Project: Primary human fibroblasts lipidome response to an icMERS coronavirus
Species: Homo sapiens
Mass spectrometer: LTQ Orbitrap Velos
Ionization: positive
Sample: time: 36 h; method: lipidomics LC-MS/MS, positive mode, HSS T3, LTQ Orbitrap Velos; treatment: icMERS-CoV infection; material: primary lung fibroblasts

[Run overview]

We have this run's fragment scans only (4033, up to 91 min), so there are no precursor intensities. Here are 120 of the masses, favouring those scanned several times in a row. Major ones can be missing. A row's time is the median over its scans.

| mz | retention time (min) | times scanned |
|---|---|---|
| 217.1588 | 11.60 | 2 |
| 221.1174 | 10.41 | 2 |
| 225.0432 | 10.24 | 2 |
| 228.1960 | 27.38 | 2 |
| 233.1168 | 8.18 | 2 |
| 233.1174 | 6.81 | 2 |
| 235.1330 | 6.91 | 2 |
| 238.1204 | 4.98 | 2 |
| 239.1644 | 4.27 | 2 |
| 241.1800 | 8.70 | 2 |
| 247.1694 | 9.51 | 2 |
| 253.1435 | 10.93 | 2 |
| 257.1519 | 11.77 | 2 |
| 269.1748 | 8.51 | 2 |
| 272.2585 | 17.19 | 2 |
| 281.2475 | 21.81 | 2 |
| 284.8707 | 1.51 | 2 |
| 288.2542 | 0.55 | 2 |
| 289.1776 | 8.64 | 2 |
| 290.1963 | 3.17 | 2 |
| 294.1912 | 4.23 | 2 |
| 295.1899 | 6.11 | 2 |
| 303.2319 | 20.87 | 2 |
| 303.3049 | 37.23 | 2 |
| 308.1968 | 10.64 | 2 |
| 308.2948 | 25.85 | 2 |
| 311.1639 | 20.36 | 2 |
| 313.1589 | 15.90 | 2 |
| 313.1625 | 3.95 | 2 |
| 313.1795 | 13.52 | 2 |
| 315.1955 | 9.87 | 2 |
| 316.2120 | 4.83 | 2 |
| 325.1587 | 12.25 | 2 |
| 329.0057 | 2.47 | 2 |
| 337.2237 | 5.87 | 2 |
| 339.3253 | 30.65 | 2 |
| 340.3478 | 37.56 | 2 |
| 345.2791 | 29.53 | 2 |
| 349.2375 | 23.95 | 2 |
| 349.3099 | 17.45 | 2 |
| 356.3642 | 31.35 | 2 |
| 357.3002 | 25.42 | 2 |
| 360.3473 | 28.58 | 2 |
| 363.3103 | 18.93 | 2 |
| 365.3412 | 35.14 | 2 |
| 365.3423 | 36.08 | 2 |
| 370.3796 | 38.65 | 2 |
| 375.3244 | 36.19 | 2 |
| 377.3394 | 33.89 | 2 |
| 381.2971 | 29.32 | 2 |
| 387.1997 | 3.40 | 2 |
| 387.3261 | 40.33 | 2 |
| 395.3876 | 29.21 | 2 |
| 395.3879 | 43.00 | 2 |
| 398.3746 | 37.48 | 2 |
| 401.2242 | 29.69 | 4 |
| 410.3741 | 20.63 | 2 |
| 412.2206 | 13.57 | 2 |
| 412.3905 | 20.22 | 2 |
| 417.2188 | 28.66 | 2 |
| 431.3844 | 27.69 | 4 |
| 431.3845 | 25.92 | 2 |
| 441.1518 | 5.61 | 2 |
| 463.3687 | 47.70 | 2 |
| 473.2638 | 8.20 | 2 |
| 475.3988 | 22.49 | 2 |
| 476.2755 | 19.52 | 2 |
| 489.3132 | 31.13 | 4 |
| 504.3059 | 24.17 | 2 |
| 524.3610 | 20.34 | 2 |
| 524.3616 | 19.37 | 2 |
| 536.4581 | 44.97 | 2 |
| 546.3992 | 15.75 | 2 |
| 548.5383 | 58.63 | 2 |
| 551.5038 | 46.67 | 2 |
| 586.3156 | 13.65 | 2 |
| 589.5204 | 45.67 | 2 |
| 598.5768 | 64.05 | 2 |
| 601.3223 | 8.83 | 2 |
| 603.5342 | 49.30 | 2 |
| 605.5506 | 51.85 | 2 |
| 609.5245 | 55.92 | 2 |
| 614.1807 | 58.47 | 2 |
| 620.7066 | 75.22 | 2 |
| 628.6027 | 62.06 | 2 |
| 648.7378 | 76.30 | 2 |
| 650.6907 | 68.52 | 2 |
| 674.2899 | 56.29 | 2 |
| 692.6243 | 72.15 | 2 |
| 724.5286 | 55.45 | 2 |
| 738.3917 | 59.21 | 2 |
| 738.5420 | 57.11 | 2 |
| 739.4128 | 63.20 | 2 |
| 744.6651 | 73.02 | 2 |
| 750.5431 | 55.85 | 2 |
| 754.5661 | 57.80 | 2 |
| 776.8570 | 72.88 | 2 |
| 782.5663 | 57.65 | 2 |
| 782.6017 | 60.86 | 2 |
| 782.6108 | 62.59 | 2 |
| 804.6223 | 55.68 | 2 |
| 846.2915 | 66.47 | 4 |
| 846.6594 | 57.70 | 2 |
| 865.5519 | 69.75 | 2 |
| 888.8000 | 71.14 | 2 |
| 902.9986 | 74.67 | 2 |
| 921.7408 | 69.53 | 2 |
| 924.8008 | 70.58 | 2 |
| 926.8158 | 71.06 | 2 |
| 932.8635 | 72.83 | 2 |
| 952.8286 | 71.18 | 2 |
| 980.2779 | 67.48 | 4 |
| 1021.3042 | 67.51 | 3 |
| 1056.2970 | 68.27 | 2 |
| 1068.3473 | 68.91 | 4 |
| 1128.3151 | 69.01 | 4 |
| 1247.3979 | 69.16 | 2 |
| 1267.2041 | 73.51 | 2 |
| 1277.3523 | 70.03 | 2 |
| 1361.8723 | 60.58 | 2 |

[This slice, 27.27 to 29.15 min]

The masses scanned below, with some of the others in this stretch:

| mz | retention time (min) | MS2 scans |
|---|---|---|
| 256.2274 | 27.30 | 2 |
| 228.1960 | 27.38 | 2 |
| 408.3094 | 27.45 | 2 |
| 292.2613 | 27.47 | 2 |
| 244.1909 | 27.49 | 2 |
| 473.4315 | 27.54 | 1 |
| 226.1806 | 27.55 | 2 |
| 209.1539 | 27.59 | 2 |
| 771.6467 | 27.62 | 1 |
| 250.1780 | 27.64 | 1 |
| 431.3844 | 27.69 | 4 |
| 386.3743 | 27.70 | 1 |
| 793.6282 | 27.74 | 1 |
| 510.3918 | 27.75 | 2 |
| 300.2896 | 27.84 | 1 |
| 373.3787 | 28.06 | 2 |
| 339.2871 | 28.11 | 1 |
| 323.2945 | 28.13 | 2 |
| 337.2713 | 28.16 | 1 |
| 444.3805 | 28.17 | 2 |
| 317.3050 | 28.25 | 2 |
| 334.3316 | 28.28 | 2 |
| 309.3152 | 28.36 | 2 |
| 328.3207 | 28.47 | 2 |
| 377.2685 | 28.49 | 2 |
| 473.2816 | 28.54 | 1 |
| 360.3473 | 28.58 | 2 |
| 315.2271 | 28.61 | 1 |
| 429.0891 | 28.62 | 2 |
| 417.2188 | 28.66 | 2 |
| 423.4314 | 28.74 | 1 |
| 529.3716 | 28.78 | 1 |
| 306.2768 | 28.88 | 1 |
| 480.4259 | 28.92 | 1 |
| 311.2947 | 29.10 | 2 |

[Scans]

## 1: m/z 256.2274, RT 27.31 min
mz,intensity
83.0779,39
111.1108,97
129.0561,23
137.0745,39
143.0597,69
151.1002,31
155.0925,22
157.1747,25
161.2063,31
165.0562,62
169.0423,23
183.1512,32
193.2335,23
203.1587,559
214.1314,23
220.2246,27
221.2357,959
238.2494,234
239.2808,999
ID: Tentative composition C15H30NO2+. Much of the strong signal is not assigned to this ion.

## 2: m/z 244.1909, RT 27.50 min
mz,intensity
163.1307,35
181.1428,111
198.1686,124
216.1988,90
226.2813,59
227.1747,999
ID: The ion is C13H26NO3+. A better scan would help confirm this. Much of the strong signal is not assigned to this ion.

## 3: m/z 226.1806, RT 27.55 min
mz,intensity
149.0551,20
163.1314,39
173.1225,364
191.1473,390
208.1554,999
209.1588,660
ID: The ion is C13H24NO2+. A better scan would help confirm this. Much of the strong signal is not assigned to this ion.

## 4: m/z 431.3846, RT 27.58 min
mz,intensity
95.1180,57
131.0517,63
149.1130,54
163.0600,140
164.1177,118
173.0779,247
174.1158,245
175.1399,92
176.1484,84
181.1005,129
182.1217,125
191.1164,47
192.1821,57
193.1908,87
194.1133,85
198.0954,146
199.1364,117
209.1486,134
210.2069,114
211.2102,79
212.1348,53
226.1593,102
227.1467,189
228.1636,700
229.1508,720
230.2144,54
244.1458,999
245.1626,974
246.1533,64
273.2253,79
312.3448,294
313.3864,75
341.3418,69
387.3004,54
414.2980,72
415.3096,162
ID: Small ions: 164.1177 C9H14N3+, 163.0600 C6H11O5+. Formula: undetermined. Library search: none.

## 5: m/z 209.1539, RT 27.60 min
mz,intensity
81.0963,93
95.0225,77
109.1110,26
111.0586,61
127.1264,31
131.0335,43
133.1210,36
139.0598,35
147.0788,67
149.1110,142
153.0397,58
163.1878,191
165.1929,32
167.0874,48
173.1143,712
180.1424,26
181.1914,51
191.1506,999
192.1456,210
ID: The ion is C13H21O2+. A better scan would help confirm this. Much of the strong signal is not assigned to this ion.

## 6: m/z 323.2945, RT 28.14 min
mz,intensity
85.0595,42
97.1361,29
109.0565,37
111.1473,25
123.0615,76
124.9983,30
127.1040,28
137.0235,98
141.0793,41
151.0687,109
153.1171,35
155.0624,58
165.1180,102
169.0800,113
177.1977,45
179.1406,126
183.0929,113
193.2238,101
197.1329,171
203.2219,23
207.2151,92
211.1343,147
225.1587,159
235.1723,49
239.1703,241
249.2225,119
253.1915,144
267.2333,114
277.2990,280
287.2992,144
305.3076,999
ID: The ion is C21H39O2+. A better scan would help confirm this. Much of the strong signal is not assigned to this ion.

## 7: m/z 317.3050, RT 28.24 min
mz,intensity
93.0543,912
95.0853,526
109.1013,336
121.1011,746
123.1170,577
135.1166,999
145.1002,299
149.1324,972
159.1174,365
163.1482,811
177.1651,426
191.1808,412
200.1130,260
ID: A weak lead: MG O-16:0, C19H40O3, [M+H]+.
Assigned peaks:
93.0543 C3H9O3+
95.0853 C7H11+
109.1013 C8H13+
121.1011 C9H13+
123.1170 C9H15+
135.1166 C10H15+
149.1324 C11H17+
163.1482 C12H19+

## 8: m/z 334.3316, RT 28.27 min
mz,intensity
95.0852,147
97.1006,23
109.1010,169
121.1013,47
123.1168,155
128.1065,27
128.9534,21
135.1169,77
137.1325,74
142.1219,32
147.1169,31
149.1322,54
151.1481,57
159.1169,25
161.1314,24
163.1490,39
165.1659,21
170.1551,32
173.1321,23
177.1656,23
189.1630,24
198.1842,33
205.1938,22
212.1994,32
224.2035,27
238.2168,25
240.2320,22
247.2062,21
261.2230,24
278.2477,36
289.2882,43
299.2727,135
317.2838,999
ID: Small ions: 123.1168 C9H15+, 109.1010 C8H13+, 95.0852 C7H11+. Formula: undetermined. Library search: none.

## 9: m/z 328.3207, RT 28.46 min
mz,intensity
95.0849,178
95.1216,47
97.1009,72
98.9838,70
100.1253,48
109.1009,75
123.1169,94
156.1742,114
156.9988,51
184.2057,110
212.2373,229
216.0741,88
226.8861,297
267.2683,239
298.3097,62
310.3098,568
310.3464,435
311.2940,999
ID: [M+H]+ of C20H41NO2; a weak lead is NAE 18:0, CCCCCCCCCCCCCCCCCC(=O)NCCO or something close to it.
Assigned peaks:
95.0849 C7H11+
97.1009 C7H13+
109.1009 C8H13+
123.1169 C9H15+
156.1742 C10H22N+
184.2057 C12H26N+
212.2373 C14H30N+
267.2683 C18H35O+
298.3097 C19H40NO+
310.3098 C20H40NO+
311.2940 C20H39O2+
Structure candidates for C20H41NO2 [M+H]+, most likely first:
NAE 18:0, CCCCCCCCCCCCCCCCCC(=O)NCCO 0.33
other 0.67

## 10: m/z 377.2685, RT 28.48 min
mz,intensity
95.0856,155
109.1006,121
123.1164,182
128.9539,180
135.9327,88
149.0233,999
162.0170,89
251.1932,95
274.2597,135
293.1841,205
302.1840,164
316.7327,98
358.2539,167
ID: Tentative composition C23H37O4+. A better scan would help confirm this.
Assigned peaks:
95.0856 C7H11+
109.1006 C8H13+
123.1164 C9H15+
149.0233 C8H5O3+

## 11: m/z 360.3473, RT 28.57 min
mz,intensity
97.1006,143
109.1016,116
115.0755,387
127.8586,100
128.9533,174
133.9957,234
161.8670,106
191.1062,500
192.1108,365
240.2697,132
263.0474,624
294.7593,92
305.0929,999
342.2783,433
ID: Tentative composition C21H46NO3+. A better scan would help confirm this.

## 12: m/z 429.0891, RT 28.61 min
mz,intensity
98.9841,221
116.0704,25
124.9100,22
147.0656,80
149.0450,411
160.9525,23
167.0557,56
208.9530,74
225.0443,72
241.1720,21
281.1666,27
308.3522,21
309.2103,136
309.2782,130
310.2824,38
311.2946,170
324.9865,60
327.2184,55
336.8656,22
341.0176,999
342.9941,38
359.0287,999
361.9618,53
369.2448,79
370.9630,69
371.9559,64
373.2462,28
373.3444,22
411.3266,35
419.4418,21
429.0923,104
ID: Reads as siloxane background ion.

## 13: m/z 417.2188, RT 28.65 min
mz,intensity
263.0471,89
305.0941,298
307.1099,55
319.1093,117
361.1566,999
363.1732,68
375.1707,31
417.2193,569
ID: Losses from the precursor: C4H8 to 361.1566. Candidate ion formulas, none certain: C24H34O4P+, score 0.82. Top candidate: [M+H]+ of C24H33O4P. Assuming C24H34O4P+: fragment formulas: 363.1732 C20H28O4P+, 361.1566 C20H26O4P+, 319.1093 C17H20O4P+, 307.1099 C16H20O4P+, 305.0941 C16H18O4P+, 263.0471 C13H12O4P+. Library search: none.

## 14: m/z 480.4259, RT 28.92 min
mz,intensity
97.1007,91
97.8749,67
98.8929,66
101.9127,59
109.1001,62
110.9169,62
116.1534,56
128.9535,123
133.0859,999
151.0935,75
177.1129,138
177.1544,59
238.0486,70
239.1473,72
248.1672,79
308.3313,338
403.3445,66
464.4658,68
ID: Ion C26H58NO6+, likely [M+NH4]+ of C26H54O6; structure open.
Assigned peaks:
97.1007 C7H13+
Structure candidates for C26H54O6 [M+NH4]+, most likely first:
2-[2-[2-[2-(2-hexadecoxyethoxy)ethoxy]ethoxy]ethoxy]ethanol, CCCCCCCCCCCCCCCCOCCOCCOCCOCCOCCO 0.49
CCCCCCCCCCOCCOCCOCCOCCOCCOCCCCCC 0.03
other 0.48

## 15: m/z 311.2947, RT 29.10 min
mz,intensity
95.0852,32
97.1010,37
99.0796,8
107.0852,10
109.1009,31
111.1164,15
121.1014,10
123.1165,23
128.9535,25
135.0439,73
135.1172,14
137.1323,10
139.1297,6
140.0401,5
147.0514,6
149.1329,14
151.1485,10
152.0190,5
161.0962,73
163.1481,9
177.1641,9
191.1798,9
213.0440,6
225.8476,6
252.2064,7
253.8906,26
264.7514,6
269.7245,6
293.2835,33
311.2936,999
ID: Ion C20H39O2+, likely [M+H]+ of C20H38O2; structure open.
Assigned peaks:
95.0852 C7H11+
97.1010 C7H13+
99.0796 C6H11O+
107.0852 C8H11+
109.1009 C8H13+
111.1164 C8H15+
121.1014 C9H13+
123.1165 C9H15+
135.1172 C10H15+
137.1323 C10H17+
149.1329 C11H17+
151.1485 C11H19+
163.1481 C12H19+
293.2835 C20H37O+
311.2936 precursor

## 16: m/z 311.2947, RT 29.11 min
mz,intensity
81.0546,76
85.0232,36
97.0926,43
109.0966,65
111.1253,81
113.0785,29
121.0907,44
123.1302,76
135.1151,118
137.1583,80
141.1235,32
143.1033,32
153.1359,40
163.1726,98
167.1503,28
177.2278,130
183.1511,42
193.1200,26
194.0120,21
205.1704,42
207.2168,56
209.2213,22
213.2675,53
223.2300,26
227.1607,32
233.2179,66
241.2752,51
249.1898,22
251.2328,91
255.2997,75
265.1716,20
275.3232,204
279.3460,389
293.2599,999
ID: Tentative composition C20H39O2+. Much of the strong signal is not assigned to this ion.

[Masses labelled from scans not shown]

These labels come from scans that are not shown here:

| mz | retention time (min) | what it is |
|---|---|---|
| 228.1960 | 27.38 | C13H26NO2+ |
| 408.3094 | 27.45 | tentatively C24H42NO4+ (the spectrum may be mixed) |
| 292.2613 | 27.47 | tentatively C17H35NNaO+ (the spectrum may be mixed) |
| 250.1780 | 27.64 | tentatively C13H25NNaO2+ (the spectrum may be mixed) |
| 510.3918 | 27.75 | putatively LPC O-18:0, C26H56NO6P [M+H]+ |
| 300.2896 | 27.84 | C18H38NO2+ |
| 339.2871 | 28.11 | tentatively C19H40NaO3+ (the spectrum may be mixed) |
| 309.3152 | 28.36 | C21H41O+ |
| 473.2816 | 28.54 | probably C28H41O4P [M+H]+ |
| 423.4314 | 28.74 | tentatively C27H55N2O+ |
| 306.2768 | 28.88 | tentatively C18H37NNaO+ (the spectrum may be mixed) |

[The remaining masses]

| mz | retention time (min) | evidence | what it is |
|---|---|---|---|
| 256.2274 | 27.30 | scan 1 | tentatively C15H30NO2+ (the spectrum may be mixed) |
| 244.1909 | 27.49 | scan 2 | probably C13H26NO3+ (the spectrum may be mixed) |
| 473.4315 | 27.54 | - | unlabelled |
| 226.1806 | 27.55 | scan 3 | probably C13H24NO2+ (the spectrum may be mixed) |
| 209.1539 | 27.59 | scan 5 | probably C13H21O2+ (the spectrum may be mixed) |
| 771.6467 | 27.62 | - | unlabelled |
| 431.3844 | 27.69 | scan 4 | unlabelled |
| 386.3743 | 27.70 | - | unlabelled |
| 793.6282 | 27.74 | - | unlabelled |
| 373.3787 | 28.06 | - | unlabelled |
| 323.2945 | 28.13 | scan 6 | probably C21H39O2+ (the spectrum may be mixed) |
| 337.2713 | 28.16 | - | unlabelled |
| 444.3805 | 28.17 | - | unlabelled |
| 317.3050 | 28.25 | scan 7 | tentatively MG O-16:0, C19H40O3 [M+H]+ |
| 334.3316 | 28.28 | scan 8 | unlabelled |
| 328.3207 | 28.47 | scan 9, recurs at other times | tentatively NAE 18:0 or an isomer, C20H41NO2 [M+H]+ (perhaps background, or a peak's tail) |
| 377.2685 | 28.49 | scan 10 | tentatively C23H37O4+ |
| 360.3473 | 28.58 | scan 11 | tentatively C21H46NO3+ |
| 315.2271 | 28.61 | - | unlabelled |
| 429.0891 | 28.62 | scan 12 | probably a siloxane background ion |
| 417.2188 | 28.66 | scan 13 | unlabelled |
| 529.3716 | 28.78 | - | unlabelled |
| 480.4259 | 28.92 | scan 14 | probably C26H54O6 [M+NH4]+ |
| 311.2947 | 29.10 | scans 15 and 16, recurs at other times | probably C20H38O2 [M+H]+ (perhaps background, or a peak's tail) |